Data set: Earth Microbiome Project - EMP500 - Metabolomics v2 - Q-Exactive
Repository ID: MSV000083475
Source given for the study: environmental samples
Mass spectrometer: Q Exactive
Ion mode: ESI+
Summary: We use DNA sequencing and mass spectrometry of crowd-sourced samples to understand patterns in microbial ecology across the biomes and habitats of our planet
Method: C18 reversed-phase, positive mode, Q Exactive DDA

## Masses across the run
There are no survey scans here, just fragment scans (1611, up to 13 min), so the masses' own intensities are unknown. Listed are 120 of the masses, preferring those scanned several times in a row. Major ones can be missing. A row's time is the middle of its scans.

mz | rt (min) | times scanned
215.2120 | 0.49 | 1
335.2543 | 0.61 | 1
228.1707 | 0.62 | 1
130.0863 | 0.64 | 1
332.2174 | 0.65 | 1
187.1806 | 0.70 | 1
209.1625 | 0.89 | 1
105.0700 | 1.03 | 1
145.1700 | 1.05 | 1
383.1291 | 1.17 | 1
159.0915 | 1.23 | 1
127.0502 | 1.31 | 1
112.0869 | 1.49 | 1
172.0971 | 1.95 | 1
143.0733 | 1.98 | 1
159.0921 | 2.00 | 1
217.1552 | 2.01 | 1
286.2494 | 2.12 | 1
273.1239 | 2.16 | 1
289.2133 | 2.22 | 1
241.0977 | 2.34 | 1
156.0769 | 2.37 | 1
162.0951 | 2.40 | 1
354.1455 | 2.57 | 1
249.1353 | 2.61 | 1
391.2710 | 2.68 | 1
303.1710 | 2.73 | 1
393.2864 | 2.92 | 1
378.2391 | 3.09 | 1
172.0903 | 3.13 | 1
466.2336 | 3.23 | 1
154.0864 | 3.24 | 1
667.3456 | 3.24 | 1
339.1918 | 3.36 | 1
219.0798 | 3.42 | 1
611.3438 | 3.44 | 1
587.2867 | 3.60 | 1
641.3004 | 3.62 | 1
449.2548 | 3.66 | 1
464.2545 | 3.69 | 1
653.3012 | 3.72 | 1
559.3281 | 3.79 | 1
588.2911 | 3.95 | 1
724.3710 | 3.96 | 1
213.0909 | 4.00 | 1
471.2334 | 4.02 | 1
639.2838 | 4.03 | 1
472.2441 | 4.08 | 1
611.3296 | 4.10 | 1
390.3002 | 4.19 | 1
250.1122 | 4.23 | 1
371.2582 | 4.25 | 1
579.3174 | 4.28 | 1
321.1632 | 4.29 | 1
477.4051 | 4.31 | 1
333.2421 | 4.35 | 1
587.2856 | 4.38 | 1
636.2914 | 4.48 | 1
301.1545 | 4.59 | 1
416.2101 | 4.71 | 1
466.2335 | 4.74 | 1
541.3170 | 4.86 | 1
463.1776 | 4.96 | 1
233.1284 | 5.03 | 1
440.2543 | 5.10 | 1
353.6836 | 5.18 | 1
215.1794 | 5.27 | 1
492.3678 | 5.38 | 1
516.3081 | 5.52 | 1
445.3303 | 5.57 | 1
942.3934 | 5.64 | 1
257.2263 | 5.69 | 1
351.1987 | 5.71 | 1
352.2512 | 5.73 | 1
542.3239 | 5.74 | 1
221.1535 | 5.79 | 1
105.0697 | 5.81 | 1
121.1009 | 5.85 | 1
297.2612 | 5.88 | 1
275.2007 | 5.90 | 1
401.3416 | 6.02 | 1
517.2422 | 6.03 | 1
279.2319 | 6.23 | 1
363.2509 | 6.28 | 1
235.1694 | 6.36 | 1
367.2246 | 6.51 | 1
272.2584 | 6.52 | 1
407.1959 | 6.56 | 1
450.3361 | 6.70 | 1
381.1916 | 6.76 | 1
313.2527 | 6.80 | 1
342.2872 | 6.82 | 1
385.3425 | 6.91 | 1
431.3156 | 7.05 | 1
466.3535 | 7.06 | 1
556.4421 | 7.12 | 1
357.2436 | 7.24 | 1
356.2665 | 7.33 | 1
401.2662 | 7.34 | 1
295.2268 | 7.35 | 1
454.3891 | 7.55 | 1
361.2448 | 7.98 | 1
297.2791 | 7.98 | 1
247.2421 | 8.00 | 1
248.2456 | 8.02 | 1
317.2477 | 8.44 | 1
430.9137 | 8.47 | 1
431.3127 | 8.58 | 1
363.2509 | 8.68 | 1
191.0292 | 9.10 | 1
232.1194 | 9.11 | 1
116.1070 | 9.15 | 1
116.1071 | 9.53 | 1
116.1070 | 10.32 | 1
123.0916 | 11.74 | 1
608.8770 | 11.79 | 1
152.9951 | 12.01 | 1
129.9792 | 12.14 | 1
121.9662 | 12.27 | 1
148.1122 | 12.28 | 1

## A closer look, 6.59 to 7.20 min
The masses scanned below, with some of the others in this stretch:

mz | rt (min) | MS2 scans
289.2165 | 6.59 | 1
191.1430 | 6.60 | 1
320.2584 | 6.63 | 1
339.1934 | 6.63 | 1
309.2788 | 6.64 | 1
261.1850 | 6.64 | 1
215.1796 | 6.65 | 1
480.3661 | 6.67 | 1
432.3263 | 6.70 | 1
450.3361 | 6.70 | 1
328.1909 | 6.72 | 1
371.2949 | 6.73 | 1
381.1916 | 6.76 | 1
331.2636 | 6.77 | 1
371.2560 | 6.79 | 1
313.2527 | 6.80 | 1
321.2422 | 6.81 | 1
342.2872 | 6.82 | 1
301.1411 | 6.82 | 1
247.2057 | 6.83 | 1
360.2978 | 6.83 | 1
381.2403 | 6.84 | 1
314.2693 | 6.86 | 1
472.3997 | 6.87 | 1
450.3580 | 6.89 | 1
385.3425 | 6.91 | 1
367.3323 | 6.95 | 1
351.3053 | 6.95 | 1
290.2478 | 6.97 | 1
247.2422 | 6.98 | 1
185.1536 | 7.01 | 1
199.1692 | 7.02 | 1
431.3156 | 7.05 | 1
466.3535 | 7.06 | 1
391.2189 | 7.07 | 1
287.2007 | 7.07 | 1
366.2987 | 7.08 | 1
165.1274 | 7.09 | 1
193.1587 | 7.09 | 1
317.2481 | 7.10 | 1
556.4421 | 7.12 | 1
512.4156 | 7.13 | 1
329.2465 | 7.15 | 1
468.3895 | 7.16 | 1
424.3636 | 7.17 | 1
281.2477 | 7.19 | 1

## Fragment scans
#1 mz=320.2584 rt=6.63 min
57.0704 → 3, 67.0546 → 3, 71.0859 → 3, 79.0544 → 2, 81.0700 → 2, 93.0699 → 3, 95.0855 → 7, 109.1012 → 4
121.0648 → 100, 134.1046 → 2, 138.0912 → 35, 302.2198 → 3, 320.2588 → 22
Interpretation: [M+H]+ of C20H33NO2; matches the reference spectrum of CCCCCCCCCCCC(=O)NCCc1ccc(O)cc1. Chain, branch and double-bond positions are not determined.

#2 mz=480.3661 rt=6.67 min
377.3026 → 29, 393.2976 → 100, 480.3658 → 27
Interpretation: Composition C26H51NNaO5+; not identified further. Another ion of the same compound would help confirm this. Confidence 0.93.

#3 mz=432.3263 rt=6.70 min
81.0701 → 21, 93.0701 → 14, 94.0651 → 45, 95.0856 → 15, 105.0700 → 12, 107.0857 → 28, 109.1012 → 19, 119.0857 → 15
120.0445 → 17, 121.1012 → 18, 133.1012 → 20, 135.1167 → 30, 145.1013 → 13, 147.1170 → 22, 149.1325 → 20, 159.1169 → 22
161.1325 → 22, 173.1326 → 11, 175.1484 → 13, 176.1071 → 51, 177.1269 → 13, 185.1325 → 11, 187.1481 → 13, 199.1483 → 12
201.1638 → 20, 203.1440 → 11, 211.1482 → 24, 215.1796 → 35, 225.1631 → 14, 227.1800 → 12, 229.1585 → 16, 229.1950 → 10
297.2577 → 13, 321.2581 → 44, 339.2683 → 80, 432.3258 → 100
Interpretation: Ion formula probably C30H42NO+. Another ion of the same compound would help confirm this. Confidence 0.80.

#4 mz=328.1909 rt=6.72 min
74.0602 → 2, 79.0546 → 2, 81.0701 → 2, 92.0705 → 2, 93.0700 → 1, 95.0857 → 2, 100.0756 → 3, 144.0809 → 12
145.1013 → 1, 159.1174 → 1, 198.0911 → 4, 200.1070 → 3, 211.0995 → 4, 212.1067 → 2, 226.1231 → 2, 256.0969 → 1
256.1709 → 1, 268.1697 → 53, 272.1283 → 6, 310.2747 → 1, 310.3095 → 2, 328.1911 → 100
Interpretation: Composition C20H26NO3+; not identified further. Confidence 1.00.

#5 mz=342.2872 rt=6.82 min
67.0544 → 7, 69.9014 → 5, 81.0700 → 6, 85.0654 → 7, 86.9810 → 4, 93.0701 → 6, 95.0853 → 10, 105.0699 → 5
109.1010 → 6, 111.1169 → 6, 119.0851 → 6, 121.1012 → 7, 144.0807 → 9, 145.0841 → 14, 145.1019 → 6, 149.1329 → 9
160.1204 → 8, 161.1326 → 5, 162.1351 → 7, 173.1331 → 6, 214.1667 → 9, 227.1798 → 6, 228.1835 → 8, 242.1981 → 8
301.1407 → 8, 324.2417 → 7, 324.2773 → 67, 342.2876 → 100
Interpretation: Mass differences fit H2O to 324.2773. Composition C24H37O+; not identified further. The selected precursor is its M+1 isotope peak.

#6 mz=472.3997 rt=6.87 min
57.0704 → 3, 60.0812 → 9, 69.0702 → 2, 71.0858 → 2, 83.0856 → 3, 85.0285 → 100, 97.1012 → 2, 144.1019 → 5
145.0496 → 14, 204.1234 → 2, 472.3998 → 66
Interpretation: Assigned product ions: 145.0496 C6H9O4+, 85.0285 C4H5O2+, 60.0812 C3H10N+. acylcarnitine; CAR 20:0;O; C27H53NO5; [M+H]+. Only the carbons, unsaturation and extra oxygens of the chain are known.

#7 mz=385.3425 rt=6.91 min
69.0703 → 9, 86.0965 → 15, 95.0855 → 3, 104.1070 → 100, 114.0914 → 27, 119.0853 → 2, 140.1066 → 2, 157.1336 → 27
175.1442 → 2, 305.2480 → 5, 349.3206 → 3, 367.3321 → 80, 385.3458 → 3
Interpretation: C22H45N2O3+; most likely C22H44N2O3 as [M+H]+. No structure assigned. Confidence 0.89.

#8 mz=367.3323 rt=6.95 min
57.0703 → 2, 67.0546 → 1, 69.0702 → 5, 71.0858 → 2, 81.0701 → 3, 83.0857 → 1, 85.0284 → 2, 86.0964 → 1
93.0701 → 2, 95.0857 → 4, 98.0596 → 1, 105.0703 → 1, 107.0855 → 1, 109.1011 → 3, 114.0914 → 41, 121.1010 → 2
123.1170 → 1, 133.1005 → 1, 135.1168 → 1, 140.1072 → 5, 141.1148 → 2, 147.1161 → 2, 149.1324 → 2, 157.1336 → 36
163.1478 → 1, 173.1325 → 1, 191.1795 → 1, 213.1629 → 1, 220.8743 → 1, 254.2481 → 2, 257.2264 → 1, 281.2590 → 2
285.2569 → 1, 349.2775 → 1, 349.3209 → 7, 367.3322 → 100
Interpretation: Comes out with scan 7, and the two masses fit one molecule, C22H44N2O3, as [M+H]+ there and [M+H-H2O]+ here. So this ion is probably C22H43N2O2+.

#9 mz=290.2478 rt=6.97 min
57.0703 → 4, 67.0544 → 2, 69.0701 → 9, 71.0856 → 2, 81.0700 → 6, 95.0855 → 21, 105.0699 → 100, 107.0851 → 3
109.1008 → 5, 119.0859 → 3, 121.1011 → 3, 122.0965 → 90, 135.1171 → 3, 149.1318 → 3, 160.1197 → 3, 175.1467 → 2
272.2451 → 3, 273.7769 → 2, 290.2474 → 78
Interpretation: Assigned product ions: 122.0965 C8H12N+, 109.1008 C8H13+, 105.0699 C8H9+, 95.0855 C7H11+, 81.0700 C6H9+, 69.0701 C5H9+. C19H32NO+; most likely C19H31NO as [M+H]+. No structure assigned. Confidence 0.79.
Candidates for C19H31NO [M+H]+, with the chance of each: N-(2-phenylethyl)undecanamide, CCCCCCCCCCC(=O)NCCc1ccccc1 (in silico): 16%; other: 84%

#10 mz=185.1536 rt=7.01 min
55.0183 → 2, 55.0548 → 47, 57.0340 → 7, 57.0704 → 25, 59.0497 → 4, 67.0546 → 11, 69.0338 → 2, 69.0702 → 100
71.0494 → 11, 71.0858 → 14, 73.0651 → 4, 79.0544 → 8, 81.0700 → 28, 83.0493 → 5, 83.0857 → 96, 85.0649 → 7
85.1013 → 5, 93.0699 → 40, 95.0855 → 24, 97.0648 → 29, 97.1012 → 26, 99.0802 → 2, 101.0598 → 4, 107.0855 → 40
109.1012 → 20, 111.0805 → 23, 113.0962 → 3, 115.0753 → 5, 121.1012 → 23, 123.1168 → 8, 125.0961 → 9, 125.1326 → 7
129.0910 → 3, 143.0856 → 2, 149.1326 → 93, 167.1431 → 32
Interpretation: Mass differences fit H2O to 167.1431, 2 H2O to 149.1326. Assigned product ions: 149.1326 C11H17+, 83.0857 C6H11+, 69.0702 C5H9+, 55.0548 C4H7+. [M+H]+ of C11H20O2; probably delta-Undecalactone, CCCCCCC1CCCC(=O)O1 or a near isomer. Confidence 0.80.
Candidates, with the chance of each: delta-Undecalactone, CCCCCCC1CCCC(=O)O1 as [M+H]+: 25%; 11-hydroxyundecanoic acid, O=C(O)CCCCCCCCCCO as [M+H-H2O]+: 6%; CCCCCCC1(C)CCC(=O)O1 as [M+H]+: 4%; other: 65%

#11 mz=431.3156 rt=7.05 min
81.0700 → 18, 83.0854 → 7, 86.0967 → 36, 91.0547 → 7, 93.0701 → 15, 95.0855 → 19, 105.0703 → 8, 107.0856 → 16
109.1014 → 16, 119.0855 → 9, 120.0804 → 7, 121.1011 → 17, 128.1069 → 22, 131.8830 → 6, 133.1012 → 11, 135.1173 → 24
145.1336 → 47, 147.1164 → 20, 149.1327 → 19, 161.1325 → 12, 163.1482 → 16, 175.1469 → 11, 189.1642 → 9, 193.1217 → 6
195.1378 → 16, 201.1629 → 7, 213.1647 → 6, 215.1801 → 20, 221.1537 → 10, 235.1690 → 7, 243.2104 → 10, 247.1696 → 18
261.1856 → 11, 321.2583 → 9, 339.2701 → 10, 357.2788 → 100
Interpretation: Low-mass fragments fit 147.1164 C11H15+, 145.1336 C7H17N2O+, 135.1173 C10H15+, 128.1069 C7H14NO+, 86.0967 C5H12N+. Often a marker: 86.0967 (leucine or isoleucine immonium); isomers are possible. Formula: undetermined. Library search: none.

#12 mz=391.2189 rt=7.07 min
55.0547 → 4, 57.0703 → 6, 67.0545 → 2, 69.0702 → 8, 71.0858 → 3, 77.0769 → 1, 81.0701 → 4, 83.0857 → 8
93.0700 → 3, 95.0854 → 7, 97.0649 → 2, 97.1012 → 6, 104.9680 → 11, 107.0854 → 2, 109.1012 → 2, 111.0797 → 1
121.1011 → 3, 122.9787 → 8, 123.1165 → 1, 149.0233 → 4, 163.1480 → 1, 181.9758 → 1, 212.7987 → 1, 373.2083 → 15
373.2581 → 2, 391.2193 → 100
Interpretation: Mass differences fit H2O to 373.2083. Low-mass fragments fit 97.1012 C7H13+, 95.0854 C7H11+, 83.0857 C6H11+, 69.0702 C5H9+, 57.0703 C4H9+. Formula: undetermined. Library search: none.

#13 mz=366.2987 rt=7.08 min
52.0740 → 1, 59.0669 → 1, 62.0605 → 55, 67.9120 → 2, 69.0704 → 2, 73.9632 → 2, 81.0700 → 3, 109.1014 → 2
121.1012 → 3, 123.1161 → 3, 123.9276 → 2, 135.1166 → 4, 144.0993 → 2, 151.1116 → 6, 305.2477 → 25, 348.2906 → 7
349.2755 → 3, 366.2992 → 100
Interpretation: Ion formula probably C22H40NO3+. Confidence 0.80.

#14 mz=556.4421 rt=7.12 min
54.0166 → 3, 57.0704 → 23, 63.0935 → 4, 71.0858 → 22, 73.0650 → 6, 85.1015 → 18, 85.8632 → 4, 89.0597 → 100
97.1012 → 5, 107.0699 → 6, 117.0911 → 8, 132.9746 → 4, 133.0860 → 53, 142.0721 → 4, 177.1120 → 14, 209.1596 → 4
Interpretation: [M+NH4]+ of C28H58O9; probably Octaethylene glycol monododecyl ether, CCCCCCCCCCCCOCCOCCOCCOCCOCCOCCOCCOCCO or a near isomer. Confidence 0.74.

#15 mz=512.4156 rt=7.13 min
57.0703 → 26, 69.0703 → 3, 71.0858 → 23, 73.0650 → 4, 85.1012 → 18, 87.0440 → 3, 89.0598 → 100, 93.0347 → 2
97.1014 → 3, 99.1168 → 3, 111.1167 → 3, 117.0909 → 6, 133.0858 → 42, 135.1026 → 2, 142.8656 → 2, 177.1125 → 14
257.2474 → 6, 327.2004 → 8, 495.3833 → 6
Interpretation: [M+NH4]+ of C26H54O8; a weak lead is Dodecylheptaglycol, CCCCCCCCCCCCOCCOCCOCCOCCOCCOCCOCCO or something close to it. Confidence 0.53. Likely class: Organooxygen compounds.

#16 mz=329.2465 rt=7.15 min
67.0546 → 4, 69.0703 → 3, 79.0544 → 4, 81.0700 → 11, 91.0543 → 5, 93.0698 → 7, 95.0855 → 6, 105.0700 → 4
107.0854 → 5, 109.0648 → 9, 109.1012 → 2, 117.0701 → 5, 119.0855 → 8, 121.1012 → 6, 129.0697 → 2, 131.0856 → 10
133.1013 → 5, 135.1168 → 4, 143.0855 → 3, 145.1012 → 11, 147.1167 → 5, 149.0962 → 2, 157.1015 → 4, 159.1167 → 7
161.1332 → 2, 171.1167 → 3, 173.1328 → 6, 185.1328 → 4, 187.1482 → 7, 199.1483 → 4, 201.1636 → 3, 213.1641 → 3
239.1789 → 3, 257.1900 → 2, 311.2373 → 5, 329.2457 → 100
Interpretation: Composition C22H33O2+; not identified further. A better scan would help confirm this. Confidence 0.94.

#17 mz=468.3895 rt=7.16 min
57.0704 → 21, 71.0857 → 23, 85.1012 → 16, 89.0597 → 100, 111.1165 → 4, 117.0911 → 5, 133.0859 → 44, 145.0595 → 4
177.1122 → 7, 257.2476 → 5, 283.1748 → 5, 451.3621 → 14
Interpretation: Mass differences fit NH3 to 451.3621. [M+NH4]+ of C24H50O7; a weak lead is Hexaethylene glycol monododecyl ether, CCCCCCCCCCCCOCCOCCOCCOCCOCCOCCO or something close to it. Confidence 0.56. Likely class: Organooxygen compounds.

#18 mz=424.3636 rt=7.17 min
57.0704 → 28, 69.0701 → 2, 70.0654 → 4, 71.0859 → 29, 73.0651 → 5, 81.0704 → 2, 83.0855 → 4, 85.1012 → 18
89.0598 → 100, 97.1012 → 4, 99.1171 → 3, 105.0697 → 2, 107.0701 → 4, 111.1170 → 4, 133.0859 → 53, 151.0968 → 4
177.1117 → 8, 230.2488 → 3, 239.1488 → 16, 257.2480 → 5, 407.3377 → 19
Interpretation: Mass differences fit NH3 to 407.3377. Assigned ions: 407.3377 C22H47O6+, 85.1012 C6H13+, 71.0859 C5H11+, 57.0704 C4H9+. [M+NH4]+ of C22H46O6; a weak lead is Laureth-5, CCCCCCCCCCCCOCCOCCOCCOCCOCCO or something close to it. Confidence 0.69. Likely class: Organooxygen compounds.

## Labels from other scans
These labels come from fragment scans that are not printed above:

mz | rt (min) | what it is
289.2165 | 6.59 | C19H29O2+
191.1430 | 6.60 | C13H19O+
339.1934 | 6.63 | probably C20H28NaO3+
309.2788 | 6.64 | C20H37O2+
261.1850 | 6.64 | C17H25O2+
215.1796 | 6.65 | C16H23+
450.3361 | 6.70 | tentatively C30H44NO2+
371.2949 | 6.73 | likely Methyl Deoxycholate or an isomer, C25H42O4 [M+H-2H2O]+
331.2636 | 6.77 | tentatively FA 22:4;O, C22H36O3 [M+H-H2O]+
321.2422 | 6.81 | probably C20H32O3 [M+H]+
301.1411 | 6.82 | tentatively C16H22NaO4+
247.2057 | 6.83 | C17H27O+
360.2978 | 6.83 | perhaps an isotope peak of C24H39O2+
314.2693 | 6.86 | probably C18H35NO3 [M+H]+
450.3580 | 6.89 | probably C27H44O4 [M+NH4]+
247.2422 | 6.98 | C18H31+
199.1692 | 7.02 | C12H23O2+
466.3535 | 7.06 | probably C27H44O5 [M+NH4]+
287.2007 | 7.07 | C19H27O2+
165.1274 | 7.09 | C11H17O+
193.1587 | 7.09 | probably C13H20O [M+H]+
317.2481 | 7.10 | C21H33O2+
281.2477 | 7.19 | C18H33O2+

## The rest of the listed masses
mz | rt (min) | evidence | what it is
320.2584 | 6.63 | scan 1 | putatively CCCCCCCCCCCC(=O)NCCc1ccc(O)cc1 or an isomer, C20H33NO2 [M+H]+
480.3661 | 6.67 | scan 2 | probably C26H51NNaO5+
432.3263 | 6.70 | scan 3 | tentatively C30H42NO+
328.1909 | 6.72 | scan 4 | C20H26NO3+
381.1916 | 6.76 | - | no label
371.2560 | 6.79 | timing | probably [M+Na]+ of the molecule that gives 331.2636 (tentatively FA 22:4;O)
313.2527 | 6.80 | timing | probably [M+H-2H2O]+ of the molecule that gives 331.2636 (tentatively FA 22:4;O)
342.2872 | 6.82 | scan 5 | perhaps an isotope peak of C24H37O+
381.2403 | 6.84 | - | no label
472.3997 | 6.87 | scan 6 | CAR 20:0;O, C27H53NO5 [M+H]+
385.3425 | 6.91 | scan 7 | probably C22H44N2O3 [M+H]+
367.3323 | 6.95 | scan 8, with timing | probably [M+H-H2O]+ of the molecule that gives 385.3425 (C22H44N2O3)
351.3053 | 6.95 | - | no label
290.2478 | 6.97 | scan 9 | probably C19H31NO [M+H]+
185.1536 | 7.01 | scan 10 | likely delta-Undecalactone or an isomer, C11H20O2 [M+H]+
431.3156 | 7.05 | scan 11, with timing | probably [M+H-H2O]+ of the molecule that gives 466.3535 (C27H44O5)
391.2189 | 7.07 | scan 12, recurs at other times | no label (perhaps background, or a peak's tail)
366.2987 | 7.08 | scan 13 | tentatively C22H40NO3+
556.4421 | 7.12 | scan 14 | likely Octaethylene glycol monododecyl ether or an isomer, C28H58O9 [M+NH4]+, usually a lab contaminant
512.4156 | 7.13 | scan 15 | tentatively Dodecylheptaglycol or an isomer, C26H54O8 [M+NH4]+, usually a lab contaminant
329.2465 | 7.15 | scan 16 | probably C22H33O2+
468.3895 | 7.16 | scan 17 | tentatively Hexaethylene glycol monododecyl ether or an isomer, C24H50O7 [M+NH4]+, usually a lab contaminant
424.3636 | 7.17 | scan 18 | tentatively Laureth-5 or an isomer, C22H46O6 [M+NH4]+, usually a lab contaminant

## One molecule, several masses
- At 6.77 min, 3 masses probably come from one molecule, tentatively FA 22:4;O (C22H36O3): 331.2636 [M+H-H2O]+, 371.2560 [M+Na]+ and 313.2527 [M+H-2H2O]+.
- At 6.91 min, 2 masses probably come from one molecule, C22H44N2O3: 385.3425 [M+H]+ and 367.3323 [M+H-H2O]+.
- At 7.06 min, 2 masses probably come from one molecule, C27H44O5: 466.3535 [M+NH4]+ and 431.3156 [M+H-H2O]+.